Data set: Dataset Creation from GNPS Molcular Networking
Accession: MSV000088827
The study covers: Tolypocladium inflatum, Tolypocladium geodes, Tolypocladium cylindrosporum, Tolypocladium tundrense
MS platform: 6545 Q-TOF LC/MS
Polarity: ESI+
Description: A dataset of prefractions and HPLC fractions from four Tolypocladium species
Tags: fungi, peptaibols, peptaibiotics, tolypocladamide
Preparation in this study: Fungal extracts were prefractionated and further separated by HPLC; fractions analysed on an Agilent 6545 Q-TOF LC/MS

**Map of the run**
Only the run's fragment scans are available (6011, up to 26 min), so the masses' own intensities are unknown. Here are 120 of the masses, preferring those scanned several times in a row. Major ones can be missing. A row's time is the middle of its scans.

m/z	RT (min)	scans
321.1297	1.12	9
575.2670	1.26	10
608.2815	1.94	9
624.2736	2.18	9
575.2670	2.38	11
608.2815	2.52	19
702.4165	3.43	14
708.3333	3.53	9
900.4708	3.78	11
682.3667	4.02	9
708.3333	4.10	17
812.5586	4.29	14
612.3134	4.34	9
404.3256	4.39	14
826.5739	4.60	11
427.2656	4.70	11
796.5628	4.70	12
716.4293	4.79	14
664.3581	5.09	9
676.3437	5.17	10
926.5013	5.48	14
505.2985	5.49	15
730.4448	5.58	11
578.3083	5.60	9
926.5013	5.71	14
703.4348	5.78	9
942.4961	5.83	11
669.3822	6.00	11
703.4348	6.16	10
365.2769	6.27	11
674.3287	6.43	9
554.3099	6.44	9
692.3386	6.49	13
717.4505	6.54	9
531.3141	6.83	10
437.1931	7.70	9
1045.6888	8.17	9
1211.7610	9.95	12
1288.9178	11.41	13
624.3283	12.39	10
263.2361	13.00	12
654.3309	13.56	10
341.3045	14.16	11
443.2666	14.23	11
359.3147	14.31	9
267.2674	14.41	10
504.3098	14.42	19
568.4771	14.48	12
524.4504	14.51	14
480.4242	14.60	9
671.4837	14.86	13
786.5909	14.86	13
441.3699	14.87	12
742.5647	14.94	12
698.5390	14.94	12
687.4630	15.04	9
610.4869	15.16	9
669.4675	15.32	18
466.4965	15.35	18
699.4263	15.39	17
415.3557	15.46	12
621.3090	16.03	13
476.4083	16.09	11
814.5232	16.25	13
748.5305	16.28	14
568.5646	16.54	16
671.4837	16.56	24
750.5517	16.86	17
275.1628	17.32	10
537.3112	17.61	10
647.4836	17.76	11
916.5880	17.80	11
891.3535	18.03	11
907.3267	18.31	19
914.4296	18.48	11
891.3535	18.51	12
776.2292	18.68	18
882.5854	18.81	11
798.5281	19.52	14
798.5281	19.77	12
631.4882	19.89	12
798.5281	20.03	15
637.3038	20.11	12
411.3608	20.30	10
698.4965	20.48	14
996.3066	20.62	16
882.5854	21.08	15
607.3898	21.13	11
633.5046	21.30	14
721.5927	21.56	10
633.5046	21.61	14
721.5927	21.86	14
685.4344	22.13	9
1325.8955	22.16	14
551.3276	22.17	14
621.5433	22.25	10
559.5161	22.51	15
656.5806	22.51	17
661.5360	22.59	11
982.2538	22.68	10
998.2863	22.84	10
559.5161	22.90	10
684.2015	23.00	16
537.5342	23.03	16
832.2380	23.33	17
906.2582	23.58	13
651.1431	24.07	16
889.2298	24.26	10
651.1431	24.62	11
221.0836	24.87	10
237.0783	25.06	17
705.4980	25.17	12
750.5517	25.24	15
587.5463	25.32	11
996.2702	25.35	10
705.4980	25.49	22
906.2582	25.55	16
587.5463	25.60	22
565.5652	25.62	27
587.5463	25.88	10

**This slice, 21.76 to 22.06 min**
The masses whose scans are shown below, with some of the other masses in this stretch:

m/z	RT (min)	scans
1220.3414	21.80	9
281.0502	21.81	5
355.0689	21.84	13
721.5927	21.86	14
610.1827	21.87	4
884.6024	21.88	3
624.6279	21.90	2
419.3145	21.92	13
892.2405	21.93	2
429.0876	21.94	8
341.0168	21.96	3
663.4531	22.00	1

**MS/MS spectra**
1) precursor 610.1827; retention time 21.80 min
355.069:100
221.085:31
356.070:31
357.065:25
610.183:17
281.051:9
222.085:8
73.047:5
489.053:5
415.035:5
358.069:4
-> Likely siloxane background ion.

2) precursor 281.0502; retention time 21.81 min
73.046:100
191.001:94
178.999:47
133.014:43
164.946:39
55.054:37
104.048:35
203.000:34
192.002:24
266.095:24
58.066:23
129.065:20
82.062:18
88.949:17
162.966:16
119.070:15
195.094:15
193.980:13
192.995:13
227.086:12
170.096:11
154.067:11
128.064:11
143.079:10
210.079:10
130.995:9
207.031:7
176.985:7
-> Likely siloxane background ion. A better scan would help confirm this.

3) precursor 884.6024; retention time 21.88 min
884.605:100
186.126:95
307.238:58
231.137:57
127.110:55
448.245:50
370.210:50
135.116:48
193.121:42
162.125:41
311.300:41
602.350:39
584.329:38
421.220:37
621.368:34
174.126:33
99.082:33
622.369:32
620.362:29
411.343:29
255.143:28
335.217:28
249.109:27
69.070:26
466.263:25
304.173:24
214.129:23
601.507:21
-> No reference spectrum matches. Formula: undetermined. By mass alone: 69.070 C5H9+.

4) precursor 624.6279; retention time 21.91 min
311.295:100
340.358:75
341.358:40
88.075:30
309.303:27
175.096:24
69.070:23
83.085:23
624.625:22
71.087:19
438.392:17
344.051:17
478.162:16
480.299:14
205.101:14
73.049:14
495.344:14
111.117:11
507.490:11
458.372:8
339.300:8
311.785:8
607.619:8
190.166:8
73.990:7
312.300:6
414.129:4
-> Tentative composition C40H82NO3+.

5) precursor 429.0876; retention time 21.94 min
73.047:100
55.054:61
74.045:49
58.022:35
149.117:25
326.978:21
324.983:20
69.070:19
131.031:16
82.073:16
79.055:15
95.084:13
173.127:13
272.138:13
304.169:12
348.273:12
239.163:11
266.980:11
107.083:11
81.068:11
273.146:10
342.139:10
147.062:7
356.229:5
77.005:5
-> Likely siloxane background ion. A better scan would help confirm this.

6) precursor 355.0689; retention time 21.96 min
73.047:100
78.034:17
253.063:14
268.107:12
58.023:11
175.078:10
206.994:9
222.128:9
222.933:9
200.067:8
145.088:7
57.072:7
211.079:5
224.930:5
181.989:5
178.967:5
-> Likely siloxane background ion. A better scan would help confirm this.

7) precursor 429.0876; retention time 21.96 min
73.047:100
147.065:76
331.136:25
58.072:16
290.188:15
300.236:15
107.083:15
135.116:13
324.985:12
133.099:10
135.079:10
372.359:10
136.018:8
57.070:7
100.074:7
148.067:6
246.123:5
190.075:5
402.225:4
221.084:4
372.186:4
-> Likely siloxane background ion. A better scan would help confirm this.

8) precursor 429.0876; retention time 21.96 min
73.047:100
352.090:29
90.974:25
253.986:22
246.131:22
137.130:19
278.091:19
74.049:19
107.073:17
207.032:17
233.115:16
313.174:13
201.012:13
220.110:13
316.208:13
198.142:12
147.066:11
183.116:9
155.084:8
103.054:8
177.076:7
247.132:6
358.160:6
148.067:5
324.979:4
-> Likely siloxane background ion. A better scan would help confirm this.

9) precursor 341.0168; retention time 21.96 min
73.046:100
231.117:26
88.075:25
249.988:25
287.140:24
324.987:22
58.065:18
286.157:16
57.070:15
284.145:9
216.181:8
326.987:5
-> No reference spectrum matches. Formula: undetermined. By mass alone: 88.075 C4H10NO+, 58.065 C3H8N+, 57.070 C4H9+.

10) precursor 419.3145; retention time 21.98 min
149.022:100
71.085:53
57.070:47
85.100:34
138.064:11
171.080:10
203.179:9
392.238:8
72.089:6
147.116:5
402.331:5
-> C26H43O4+; most likely C26H42O4 as [M+H]+. No structure assigned. A better scan would help confirm this.
Possible structures for C26H42O4 [M+H]+ (probability): Diisononyl phthalate, CC(C)CCCCCCOC(=O)c1ccccc1C(=O)OCCCCCCC(C)C 16%; Octyl decyl phthalate, CCCCCCCCCCOC(=O)c1ccccc1C(=O)OCCCCCCCC 3%; CC(C)CCCCCCCOC(=O)c1ccccc1C(=O)OCCCCCC(C)C 3%; not listed 78%

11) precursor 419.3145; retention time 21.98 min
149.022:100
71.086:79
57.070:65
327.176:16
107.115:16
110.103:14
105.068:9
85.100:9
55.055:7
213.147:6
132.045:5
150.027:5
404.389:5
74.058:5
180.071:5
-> C26H43O4+; most likely C26H42O4 as [M+H]+. No structure assigned. Class: Benzene and substituted derivatives. A better scan would help confirm this.

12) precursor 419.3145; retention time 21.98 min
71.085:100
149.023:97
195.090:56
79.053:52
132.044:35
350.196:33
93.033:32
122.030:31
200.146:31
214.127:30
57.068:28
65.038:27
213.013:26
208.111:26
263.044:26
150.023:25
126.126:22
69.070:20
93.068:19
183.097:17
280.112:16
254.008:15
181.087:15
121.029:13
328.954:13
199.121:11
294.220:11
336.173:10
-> C26H43O4+; most likely C26H42O4 as [M+H]+. No structure assigned. Much of the strong signal is not assigned to this ion.

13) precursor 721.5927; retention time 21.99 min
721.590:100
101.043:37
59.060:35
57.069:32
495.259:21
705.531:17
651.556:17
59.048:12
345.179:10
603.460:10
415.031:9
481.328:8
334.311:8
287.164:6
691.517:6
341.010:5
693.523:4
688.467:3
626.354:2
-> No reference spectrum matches. Formula: undetermined. By mass alone: 59.060 C2H7N2+, 57.069 C4H9+.

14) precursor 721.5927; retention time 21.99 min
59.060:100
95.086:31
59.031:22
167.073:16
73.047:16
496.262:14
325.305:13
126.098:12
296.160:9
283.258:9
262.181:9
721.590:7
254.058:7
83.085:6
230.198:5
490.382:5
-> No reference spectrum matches. Formula: undetermined. By mass alone: 95.086 C7H11+, 83.085 C6H11+, 59.060 C2H7N2+.

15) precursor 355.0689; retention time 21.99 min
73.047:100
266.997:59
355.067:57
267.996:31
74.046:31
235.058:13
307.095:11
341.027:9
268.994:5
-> Likely siloxane background ion.

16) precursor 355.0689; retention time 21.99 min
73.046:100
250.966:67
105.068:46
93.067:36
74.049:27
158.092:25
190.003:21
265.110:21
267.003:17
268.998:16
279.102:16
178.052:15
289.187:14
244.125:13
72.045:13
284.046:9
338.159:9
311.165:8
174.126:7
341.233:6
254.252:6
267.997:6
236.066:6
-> Likely siloxane background ion. A better scan would help confirm this.

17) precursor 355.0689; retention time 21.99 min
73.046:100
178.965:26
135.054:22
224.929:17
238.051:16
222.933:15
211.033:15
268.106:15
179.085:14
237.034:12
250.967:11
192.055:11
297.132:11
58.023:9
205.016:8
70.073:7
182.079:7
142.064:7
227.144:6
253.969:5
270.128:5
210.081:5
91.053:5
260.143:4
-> Likely siloxane background ion. A better scan would help confirm this.

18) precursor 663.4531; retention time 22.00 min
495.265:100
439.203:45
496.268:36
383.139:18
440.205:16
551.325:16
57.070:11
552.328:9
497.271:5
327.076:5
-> Likely Tris(2,4-di-tert-butylphenyl)phosphate, CC(C)(C)c1ccc(OP(=O)(Oc2ccc(C(C)(C)C)cc2C(C)(C)C)Oc2ccc(C(C)(C)C)cc2C(C)(C)C)c(C(C)(C)C)c1 (C42H63O4P, [M+H]+).
Possible structures for C42H63O4P [M+H]+ (probability): Tris(2,4-di-tert-butylphenyl)phosphate, CC(C)(C)c1ccc(OP(=O)(Oc2ccc(C(C)(C)C)cc2C(C)(C)C)Oc2ccc(C(C)(C)C)cc2C(C)(C)C)c(C(C)(C)C)c1 83%; not listed 17%

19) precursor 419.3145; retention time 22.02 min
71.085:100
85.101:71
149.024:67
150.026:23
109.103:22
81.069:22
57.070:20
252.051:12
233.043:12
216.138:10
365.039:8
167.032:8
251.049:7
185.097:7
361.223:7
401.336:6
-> C26H43O4+; most likely C26H42O4 as [M+H]+. No structure assigned. Class: Benzene and substituted derivatives. A better scan would help confirm this.
Possible structures for C26H42O4 [M+H]+ (probability): Diisononyl phthalate, CC(C)CCCCCCOC(=O)c1ccccc1C(=O)OCCCCCCC(C)C 16%; Octyl decyl phthalate, CCCCCCCCCCOC(=O)c1ccccc1C(=O)OCCCCCCCC 3%; CC(C)CCCCCCCOC(=O)c1ccccc1C(=O)OCCCCCC(C)C 3%; not listed 78%

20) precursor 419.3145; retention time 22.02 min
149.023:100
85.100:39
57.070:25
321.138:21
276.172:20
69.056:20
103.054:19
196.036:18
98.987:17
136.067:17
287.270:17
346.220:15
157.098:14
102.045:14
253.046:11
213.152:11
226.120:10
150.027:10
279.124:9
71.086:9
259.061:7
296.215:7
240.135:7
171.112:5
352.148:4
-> Tentative composition C26H43O4+.

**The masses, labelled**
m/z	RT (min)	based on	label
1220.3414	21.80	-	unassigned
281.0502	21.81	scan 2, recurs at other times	probably a siloxane background ion (perhaps background, or a peak's tail)
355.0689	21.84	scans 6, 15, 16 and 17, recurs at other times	probably a siloxane background ion (perhaps background, or a peak's tail)
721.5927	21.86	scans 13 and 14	unassigned
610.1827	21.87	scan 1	probably a siloxane background ion
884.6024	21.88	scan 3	unassigned
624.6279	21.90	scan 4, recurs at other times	tentatively C40H82NO3+ (perhaps background, or a peak's tail)
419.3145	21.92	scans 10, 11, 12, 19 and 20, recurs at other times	probably C26H42O4 [M+H]+ (perhaps background, or a peak's tail)
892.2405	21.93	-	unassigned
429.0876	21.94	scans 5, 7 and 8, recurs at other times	probably a siloxane background ion (perhaps background, or a peak's tail)
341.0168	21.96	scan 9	unassigned
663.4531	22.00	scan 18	likely Tris(2,4-di-tert-butylphenyl)phosphate, C42H63O4P [M+H]+, usually a lab contaminant